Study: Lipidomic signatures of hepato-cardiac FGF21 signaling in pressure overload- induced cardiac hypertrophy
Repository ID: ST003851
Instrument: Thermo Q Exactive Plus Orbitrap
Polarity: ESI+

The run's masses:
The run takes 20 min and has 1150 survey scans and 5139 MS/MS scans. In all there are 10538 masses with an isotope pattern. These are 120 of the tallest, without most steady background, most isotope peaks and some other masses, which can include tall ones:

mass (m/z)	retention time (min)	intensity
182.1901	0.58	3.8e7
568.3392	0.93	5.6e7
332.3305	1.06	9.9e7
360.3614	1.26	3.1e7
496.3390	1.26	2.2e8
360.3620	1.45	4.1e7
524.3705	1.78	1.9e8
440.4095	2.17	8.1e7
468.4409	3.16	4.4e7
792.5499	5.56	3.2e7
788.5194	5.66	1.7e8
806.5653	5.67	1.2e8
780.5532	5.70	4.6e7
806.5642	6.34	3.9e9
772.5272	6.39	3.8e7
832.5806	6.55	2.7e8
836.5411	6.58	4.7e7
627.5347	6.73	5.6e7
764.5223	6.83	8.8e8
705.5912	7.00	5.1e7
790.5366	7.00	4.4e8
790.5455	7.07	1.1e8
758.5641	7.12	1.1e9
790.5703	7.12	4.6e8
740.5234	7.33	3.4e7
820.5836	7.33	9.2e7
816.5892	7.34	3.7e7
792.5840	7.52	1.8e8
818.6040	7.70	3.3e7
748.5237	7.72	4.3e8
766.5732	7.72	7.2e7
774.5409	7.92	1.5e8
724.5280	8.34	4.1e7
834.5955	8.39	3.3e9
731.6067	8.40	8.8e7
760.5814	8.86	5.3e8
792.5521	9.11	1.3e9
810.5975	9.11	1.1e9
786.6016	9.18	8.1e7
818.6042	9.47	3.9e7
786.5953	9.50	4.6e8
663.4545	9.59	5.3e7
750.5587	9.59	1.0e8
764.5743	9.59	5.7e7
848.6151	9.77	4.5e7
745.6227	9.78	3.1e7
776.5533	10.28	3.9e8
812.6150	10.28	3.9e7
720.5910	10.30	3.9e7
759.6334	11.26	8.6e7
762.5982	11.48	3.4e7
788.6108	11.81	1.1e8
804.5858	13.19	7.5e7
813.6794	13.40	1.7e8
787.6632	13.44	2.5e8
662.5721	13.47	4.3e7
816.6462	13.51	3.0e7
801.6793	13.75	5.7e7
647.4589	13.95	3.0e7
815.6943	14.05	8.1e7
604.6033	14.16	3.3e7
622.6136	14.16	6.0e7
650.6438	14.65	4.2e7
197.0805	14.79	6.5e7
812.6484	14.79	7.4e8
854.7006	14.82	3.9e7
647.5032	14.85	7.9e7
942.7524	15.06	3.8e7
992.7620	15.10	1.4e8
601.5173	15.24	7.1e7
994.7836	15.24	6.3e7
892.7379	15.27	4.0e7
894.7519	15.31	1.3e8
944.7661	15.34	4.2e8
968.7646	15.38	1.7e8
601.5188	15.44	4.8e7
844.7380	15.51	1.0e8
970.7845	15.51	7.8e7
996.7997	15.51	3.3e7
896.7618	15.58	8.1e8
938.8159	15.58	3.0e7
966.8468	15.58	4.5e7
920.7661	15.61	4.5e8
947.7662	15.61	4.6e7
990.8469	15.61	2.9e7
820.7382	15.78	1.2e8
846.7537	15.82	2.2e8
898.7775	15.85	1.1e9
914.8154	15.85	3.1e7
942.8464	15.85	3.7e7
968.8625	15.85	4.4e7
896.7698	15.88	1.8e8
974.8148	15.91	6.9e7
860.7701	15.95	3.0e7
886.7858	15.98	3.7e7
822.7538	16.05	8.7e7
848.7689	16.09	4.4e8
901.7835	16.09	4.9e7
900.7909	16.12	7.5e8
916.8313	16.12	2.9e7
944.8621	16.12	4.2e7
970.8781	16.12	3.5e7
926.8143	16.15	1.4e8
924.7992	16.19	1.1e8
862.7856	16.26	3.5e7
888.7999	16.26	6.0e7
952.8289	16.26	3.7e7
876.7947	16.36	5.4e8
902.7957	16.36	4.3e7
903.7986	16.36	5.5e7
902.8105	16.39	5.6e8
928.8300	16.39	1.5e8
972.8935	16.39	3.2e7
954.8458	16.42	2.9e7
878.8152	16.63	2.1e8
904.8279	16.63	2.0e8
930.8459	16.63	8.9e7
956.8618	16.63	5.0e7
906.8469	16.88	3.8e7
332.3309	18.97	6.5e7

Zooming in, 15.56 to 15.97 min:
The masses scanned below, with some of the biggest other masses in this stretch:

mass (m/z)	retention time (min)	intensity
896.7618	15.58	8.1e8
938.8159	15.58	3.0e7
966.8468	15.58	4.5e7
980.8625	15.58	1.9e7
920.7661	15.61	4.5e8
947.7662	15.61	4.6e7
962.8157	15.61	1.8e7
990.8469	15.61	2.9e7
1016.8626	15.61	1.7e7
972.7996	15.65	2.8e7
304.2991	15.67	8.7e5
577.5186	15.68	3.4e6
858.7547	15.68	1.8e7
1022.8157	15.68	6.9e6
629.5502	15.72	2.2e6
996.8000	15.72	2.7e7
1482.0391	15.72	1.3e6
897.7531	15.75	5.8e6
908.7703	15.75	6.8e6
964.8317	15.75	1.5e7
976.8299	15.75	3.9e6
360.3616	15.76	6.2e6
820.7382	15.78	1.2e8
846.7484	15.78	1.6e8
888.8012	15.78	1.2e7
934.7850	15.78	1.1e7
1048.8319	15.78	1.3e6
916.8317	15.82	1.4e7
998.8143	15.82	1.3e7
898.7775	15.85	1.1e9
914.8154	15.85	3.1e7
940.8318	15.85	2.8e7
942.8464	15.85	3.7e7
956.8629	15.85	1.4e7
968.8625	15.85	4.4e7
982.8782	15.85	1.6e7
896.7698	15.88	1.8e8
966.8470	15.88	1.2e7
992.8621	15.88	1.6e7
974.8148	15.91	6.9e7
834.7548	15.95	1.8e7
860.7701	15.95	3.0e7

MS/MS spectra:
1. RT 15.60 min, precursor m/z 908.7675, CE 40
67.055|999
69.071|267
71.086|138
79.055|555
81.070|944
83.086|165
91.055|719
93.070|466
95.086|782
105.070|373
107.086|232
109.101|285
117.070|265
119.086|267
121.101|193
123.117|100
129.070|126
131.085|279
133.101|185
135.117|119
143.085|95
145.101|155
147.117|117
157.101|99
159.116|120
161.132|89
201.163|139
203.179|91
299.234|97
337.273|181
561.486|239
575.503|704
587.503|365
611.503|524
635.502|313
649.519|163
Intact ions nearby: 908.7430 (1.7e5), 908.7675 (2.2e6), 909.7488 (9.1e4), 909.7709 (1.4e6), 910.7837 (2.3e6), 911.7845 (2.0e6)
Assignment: triacylglycerol; TG 55:7; C58H98O6; [M+NH4]+.
Annotated peaks: 67.055 = C5H7+ | 69.071 = C5H9+ | 71.086 = C5H11+ | 79.055 = C6H7+ | 81.070 = C6H9+ | 83.086 = C6H11+ | 91.055 = C7H7+ | 93.070 = C7H9+ | 95.086 = C7H11+ | 105.070 = C8H9+ | 107.086 = C8H11+ | 109.101 = C8H13+ | 117.070 = C9H9+ | 119.086 = C9H11+ | 121.101 = C9H13+ | 123.117 = C9H15+ | 129.070 = C10H9+ | 131.085 = C10H11+ | 133.101 = C10H13+ | 135.117 = C10H15+ | 143.085 = C11H11+ | 145.101 = C11H13+ | 147.117 = C11H15+ | 157.101 = C12H13+ | 159.116 = C12H15+ | 161.132 = C12H17+ | 201.163 = C15H21+ | 203.179 = C15H23+ | 337.273 = C21H37O3+ | 561.486 = C36H65O4+ | 575.503 = C37H67O4+ | 587.503 = C38H67O4+ | 611.503 = C40H67O4+ | 635.502 = C42H67O4+ | 649.519 = C43H69O4+

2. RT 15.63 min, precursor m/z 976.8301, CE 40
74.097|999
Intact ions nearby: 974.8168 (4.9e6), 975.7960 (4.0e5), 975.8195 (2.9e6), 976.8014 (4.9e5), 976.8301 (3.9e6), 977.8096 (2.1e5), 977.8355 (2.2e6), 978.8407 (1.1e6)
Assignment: Tentative composition C61H111NNaO6+. Another ion of the same compound would help confirm this.
Annotated peaks: 74.097 = C4H12N+

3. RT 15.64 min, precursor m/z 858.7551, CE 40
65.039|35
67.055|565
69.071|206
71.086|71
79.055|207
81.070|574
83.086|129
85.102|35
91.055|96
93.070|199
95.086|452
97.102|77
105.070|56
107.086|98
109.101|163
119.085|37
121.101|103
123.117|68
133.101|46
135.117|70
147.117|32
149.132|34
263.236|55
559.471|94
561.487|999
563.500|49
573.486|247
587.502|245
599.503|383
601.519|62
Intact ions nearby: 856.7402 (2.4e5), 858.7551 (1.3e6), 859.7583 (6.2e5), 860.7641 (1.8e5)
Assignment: triacylglycerol; TG 51:4; C54H96O6; [M+NH4]+.
Annotated peaks: 67.055 = C5H7+ | 69.071 = C5H9+ | 71.086 = C5H11+ | 79.055 = C6H7+ | 81.070 = C6H9+ | 83.086 = C6H11+ | 91.055 = C7H7+ | 93.070 = C7H9+ | 95.086 = C7H11+ | 97.102 = C7H13+ | 105.070 = C8H9+ | 107.086 = C8H11+ | 109.101 = C8H13+ | 121.101 = C9H13+ | 123.117 = C9H15+ | 133.101 = C10H13+ | 135.117 = C10H15+ | 263.236 = C18H31O+ | 559.471 = C36H63O4+ | 561.487 = C36H65O4+ | 573.486 = C37H65O4+ | 587.502 = C38H67O4+ | 599.503 = C39H67O4+ | 601.519 = C39H69O4+

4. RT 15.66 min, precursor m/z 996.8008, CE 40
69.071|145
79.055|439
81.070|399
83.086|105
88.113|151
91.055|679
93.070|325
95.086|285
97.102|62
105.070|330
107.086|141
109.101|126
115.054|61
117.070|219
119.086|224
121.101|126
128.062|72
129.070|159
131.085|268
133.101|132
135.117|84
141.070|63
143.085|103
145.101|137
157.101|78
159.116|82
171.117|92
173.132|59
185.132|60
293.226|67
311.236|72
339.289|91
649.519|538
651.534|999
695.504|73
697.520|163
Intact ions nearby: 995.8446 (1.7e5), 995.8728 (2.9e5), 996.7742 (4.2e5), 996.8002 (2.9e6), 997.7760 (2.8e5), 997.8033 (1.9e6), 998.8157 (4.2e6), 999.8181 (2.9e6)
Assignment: Tentative composition C65H106NO6+.
Annotated peaks: 69.071 = C5H9+ | 79.055 = C6H7+ | 81.070 = C6H9+ | 83.086 = C6H11+ | 91.055 = C7H7+ | 93.070 = C7H9+ | 95.086 = C7H11+ | 97.102 = C7H13+ | 105.070 = C8H9+ | 107.086 = C8H11+ | 109.101 = C8H13+ | 115.054 = C9H7+ | 117.070 = C9H9+ | 119.086 = C9H11+ | 121.101 = C9H13+ | 129.070 = C10H9+ | 131.085 = C10H11+ | 133.101 = C10H13+ | 135.117 = C10H15+ | 141.070 = C11H9+ | 143.085 = C11H11+ | 145.101 = C11H13+ | 157.101 = C12H13+ | 171.117 = C13H15+ | 173.132 = C13H17+ | 185.132 = C14H17+ | 293.226 = C22H29+ | 339.289 = C21H39O3+ | 649.519 = C43H69O4+ | 651.534 = C43H71O4+ | 695.504 = C47H67O4+ | 697.520 = C47H69O4+

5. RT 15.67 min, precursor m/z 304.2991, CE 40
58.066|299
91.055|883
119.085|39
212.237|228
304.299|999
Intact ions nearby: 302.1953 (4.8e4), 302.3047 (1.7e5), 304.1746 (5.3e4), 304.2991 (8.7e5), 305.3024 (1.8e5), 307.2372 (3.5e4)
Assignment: Benzododecinium, CCCCCCCCCCCC[N+](C)(C)Cc1ccccc1 or a close isomer (C21H38N, [M]+). Likely class: Benzene and substituted derivatives.
Annotated peaks: 58.066 = C3H8N+ | 91.055 = C7H7+ | 119.085 = C9H11+ | 212.237 = C14H30N+ loss of C7H8 | 304.299 = precursor

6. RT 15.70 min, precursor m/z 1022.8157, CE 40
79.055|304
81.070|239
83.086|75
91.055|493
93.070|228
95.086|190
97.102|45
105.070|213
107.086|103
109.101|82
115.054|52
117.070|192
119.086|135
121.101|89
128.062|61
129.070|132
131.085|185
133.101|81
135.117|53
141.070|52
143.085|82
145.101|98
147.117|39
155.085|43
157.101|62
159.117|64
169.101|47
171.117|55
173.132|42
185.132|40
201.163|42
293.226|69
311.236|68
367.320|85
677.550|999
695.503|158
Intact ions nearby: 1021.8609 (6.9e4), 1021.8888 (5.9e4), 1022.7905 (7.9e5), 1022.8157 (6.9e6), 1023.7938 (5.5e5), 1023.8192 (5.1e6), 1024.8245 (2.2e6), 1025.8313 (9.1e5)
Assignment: Tentative composition C67H108NO6+.
Annotated peaks: 79.055 = C6H7+ | 81.070 = C6H9+ | 83.086 = C6H11+ | 91.055 = C7H7+ | 93.070 = C7H9+ | 95.086 = C7H11+ | 97.102 = C7H13+ | 105.070 = C8H9+ | 107.086 = C8H11+ | 109.101 = C8H13+ | 115.054 = C9H7+ | 117.070 = C9H9+ | 119.086 = C9H11+ | 121.101 = C9H13+ | 129.070 = C10H9+ | 131.085 = C10H11+ | 133.101 = C10H13+ | 135.117 = C10H15+ | 141.070 = C11H9+ | 143.085 = C11H11+ | 145.101 = C11H13+ | 155.085 = C12H11+ | 157.101 = C12H13+ | 159.117 = C12H15+ | 169.101 = C13H13+ | 171.117 = C13H15+ | 173.132 = C13H17+ | 201.163 = C15H21+ | 293.226 = C22H29+ | 311.236 = C22H31O+ | 367.320 = C23H43O3+ | 677.550 = C45H73O4+ | 695.503 = C47H67O4+

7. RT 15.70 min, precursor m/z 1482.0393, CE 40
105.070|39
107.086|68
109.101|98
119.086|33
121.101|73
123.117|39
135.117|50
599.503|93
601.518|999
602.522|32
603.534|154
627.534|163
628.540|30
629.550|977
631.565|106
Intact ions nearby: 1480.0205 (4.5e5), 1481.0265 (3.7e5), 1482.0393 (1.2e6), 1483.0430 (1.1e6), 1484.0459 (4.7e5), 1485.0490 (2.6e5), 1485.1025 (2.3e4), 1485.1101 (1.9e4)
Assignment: Tentative composition C83H151O17P2+. Much of the strong signal is not assigned to this ion.

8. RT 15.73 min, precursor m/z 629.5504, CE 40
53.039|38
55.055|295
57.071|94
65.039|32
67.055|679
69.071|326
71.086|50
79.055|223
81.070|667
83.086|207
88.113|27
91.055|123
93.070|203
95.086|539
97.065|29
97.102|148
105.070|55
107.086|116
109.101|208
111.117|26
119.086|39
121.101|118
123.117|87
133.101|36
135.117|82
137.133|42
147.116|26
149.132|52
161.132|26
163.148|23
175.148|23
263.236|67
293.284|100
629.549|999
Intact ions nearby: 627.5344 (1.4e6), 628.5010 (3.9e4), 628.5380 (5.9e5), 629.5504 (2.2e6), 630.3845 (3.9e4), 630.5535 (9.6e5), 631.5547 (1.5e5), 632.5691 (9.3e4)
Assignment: Tentative composition C41H73O4+.
Annotated peaks: 53.039 = C4H5+ | 55.055 = C4H7+ | 57.071 = C4H9+ | 65.039 = C5H5+ | 67.055 = C5H7+ | 69.071 = C5H9+ | 71.086 = C5H11+ | 79.055 = C6H7+ | 81.070 = C6H9+ | 83.086 = C6H11+ | 91.055 = C7H7+ | 93.070 = C7H9+ | 95.086 = C7H11+ | 97.065 = C6H9O+ | 97.102 = C7H13+ | 105.070 = C8H9+ | 107.086 = C8H11+ | 109.101 = C8H13+ | 119.086 = C9H11+ | 121.101 = C9H13+ | 123.117 = C9H15+ | 133.101 = C10H13+ | 135.117 = C10H15+ | 137.133 = C10H17+ | 149.132 = C11H17+ | 293.284 = C20H37O+ | 629.549 = precursor

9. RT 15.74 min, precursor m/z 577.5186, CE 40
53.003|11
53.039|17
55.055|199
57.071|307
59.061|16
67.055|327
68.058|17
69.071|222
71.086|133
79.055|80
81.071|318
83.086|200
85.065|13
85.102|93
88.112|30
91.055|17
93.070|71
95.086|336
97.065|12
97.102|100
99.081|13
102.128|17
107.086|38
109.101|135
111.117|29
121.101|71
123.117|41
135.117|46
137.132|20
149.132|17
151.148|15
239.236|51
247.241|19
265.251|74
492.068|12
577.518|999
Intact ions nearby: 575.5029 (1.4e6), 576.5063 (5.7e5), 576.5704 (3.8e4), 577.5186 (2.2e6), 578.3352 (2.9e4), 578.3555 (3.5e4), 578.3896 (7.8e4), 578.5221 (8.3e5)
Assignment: Composition C37H69O4+; not identified further. Likely class: Glycerolipids.
Annotated peaks: 53.039 = C4H5+ | 55.055 = C4H7+ | 57.071 = C4H9+ | 67.055 = C5H7+ | 69.071 = C5H9+ | 71.086 = C5H11+ | 79.055 = C6H7+ | 81.071 = C6H9+ | 83.086 = C6H11+ | 85.102 = C6H13+ | 91.055 = C7H7+ | 93.070 = C7H9+ | 95.086 = C7H11+ | 97.102 = C7H13+ | 107.086 = C8H11+ | 109.101 = C8H13+ | 111.117 = C8H15+ | 121.101 = C9H13+ | 123.117 = C9H15+ | 135.117 = C10H15+ | 137.132 = C10H17+ | 149.132 = C11H17+ | 151.148 = C11H19+ | 239.236 = C16H31O+ | 577.518 = precursor

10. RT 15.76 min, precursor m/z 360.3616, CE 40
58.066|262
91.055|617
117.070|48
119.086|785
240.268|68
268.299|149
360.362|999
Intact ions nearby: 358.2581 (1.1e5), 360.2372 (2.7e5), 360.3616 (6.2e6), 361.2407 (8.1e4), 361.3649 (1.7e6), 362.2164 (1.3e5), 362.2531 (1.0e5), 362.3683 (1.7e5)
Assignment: Composition C25H46N+; not identified further. Likely class: Benzene and substituted derivatives.
Annotated peaks: 58.066 = C3H8N+ | 91.055 = C7H7+ | 117.070 = C9H9+ | 119.086 = C9H11+ | 240.268 = C16H34N+ | 268.299 = C18H38N+ loss of C7H8 | 360.362 = precursor

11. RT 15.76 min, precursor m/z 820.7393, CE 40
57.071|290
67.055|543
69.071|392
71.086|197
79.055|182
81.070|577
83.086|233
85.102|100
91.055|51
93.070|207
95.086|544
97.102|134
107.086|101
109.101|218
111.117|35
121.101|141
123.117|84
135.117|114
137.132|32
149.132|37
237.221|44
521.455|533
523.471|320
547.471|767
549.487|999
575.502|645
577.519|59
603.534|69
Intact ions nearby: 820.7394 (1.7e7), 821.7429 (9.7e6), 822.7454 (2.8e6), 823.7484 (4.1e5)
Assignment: triacylglycerol; TG 48:2; C51H94O6; [M+NH4]+. Sum composition; the individual chains are not resolved.
Annotated peaks: 57.071 = C4H9+ | 67.055 = C5H7+ | 69.071 = C5H9+ | 71.086 = C5H11+ | 79.055 = C6H7+ | 81.070 = C6H9+ | 83.086 = C6H11+ | 85.102 = C6H13+ | 91.055 = C7H7+ | 93.070 = C7H9+ | 95.086 = C7H11+ | 97.102 = C7H13+ | 107.086 = C8H11+ | 109.101 = C8H13+ | 121.101 = C9H13+ | 123.117 = C9H15+ | 135.117 = C10H15+ | 237.221 = C16H29O+ | 523.471 = C33H63O4+ | 547.471 = C35H63O4+ | 549.487 = C35H65O4+ | 575.502 = C37H67O4+ | 577.519 = C37H69O4+ | 603.534 = C39H71O4+

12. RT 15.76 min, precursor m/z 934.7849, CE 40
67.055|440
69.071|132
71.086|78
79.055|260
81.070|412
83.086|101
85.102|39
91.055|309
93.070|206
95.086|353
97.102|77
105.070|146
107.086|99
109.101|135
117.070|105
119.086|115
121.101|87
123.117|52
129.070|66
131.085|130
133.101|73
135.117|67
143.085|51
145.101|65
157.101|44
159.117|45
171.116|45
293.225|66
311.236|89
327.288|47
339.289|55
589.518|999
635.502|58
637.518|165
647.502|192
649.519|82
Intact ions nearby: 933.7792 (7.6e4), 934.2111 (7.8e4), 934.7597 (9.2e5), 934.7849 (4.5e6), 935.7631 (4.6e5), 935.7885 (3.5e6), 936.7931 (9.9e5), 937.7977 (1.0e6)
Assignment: Level 3: TG 57:8 | C60H100O6 | [M+NH4]+.
Annotated peaks: 67.055 = C5H7+ | 69.071 = C5H9+ | 71.086 = C5H11+ | 79.055 = C6H7+ | 81.070 = C6H9+ | 83.086 = C6H11+ | 91.055 = C7H7+ | 93.070 = C7H9+ | 95.086 = C7H11+ | 97.102 = C7H13+ | 105.070 = C8H9+ | 107.086 = C8H11+ | 109.101 = C8H13+ | 117.070 = C9H9+ | 119.086 = C9H11+ | 121.101 = C9H13+ | 123.117 = C9H15+ | 129.070 = C10H9+ | 131.085 = C10H11+ | 133.101 = C10H13+ | 135.117 = C10H15+ | 143.085 = C11H11+ | 145.101 = C11H13+ | 157.101 = C12H13+ | 159.117 = C12H15+ | 171.116 = C13H15+ | 311.236 = C22H31O+ | 327.288 = C20H39O3+ | 339.289 = C21H39O3+ | 589.518 = C38H69O4+ | 635.502 = C42H67O4+ | 637.518 = C42H69O4+ | 647.502 = C43H67O4+ | 649.519 = C43H69O4+

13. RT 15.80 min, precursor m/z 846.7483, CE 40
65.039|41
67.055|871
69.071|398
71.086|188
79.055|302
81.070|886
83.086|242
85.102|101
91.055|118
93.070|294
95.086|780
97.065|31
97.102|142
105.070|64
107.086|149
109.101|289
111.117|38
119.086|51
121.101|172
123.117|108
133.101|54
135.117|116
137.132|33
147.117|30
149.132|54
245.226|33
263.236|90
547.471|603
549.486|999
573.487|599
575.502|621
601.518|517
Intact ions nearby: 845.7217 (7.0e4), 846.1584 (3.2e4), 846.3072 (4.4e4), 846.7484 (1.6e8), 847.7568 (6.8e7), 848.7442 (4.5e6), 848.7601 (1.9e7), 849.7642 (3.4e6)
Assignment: C53H100NO6+; most likely C53H96O6 as [M+NH4]+. No structure assigned. Likely class: Glycerolipids.
Annotated peaks: 65.039 = C5H5+ | 67.055 = C5H7+ | 69.071 = C5H9+ | 71.086 = C5H11+ | 79.055 = C6H7+ | 81.070 = C6H9+ | 83.086 = C6H11+ | 85.102 = C6H13+ | 91.055 = C7H7+ | 93.070 = C7H9+ | 95.086 = C7H11+ | 97.102 = C7H13+ | 105.070 = C8H9+ | 107.086 = C8H11+ | 109.101 = C8H13+ | 119.086 = C9H11+ | 121.101 = C9H13+ | 123.117 = C9H15+ | 133.101 = C10H13+ | 135.117 = C10H15+ | 149.132 = C11H17+ | 263.236 = C18H31O+ | 547.471 = C35H63O4+ | 549.486 = C35H65O4+ | 573.487 = C37H65O4+ | 575.502 = C37H67O4+ | 601.518 = C39H69O4+

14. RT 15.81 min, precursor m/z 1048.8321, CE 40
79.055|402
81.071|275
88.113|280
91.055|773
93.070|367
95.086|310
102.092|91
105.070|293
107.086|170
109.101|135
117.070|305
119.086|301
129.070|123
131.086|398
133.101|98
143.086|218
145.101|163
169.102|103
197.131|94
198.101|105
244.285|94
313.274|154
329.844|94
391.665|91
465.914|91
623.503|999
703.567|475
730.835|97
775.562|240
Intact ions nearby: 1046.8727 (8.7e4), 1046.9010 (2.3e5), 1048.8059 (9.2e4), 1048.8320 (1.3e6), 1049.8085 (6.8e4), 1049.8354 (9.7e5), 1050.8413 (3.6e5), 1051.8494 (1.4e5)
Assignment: Tentative composition C69H110NO6+.
Annotated peaks: 79.055 = C6H7+ | 81.071 = C6H9+ | 91.055 = C7H7+ | 93.070 = C7H9+ | 95.086 = C7H11+ | 105.070 = C8H9+ | 107.086 = C8H11+ | 109.101 = C8H13+ | 117.070 = C9H9+ | 119.086 = C9H11+ | 129.070 = C10H9+ | 131.086 = C10H11+ | 133.101 = C10H13+ | 143.086 = C11H11+ | 145.101 = C11H13+ | 169.102 = C13H13+ | 313.274 = C19H37O3+ | 623.503 = C41H67O4+ | 703.567 = C47H75O4+

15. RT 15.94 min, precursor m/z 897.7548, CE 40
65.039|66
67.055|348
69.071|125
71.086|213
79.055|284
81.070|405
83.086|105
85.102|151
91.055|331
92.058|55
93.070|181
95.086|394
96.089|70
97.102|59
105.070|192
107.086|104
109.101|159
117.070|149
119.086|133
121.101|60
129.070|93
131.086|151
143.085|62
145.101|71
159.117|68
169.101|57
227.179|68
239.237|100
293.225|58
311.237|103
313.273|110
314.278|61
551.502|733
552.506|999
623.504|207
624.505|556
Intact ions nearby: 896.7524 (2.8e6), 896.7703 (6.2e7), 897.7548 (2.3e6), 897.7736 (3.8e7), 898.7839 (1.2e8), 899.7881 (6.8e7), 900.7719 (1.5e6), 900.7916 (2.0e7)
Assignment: Low-mass fragments fit 169.101 C13H13+, 159.117 C12H15+, 145.101 C11H13+, 143.085 C11H11+, 131.086 C10H11+, 129.070 C10H9+, 121.101 C9H13+, 119.086 C9H11+, 117.070 C9H9+, 109.101 C8H13+, 107.086 C8H11+, 105.070 C8H9+, 97.102 C7H13+, 95.086 C7H11+, 93.070 C7H9+, 91.055 C7H7+, 85.102 C6H13+, 83.086 C6H11+, 81.070 C6H9+, 79.055 C6H7+, 71.086 C5H11+, 69.071 C5H9+, 67.055 C5H7+, 65.039 C5H5+. The spectrum may be mixed.

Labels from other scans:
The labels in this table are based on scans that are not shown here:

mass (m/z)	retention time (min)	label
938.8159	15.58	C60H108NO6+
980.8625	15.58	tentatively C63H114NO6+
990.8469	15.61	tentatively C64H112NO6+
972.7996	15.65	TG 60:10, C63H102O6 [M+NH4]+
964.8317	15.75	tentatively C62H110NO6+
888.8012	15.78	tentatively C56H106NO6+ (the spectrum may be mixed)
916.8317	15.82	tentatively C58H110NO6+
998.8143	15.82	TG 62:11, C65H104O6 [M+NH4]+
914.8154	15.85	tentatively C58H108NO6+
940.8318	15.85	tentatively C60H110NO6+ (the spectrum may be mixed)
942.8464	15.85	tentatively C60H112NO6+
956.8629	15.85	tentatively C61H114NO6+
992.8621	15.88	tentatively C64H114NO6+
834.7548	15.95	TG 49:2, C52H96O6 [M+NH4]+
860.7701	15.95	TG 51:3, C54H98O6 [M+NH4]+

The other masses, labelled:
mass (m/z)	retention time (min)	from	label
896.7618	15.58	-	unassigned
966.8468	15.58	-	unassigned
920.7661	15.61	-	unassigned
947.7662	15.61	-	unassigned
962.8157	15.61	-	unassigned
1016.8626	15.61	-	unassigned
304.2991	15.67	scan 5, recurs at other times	Benzododecinium or an isomer, C21H38N [M]+, usually a lab contaminant (perhaps background, or a peak's tail)
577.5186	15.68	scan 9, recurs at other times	C37H69O4+ (perhaps background, or a peak's tail)
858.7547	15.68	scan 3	TG 51:4, C54H96O6 [M+NH4]+
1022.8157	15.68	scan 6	tentatively C67H108NO6+
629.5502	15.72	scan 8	tentatively C41H73O4+
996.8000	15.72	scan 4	tentatively C65H106NO6+
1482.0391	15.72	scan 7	tentatively C83H151O17P2+ (the spectrum may be mixed)
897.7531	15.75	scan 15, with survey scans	probably an isotope peak of 896.7505
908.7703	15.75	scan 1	TG 55:7, C58H98O6 [M+NH4]+
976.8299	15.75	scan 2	tentatively C61H111NNaO6+
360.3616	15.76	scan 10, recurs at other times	C25H46N+ (perhaps background, or a peak's tail)
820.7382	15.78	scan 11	TG 48:2, C51H94O6 [M+NH4]+
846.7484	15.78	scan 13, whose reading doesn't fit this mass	unassigned
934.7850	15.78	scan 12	TG 57:8, C60H100O6 [M+NH4]+
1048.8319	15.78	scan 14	tentatively C69H110NO6+
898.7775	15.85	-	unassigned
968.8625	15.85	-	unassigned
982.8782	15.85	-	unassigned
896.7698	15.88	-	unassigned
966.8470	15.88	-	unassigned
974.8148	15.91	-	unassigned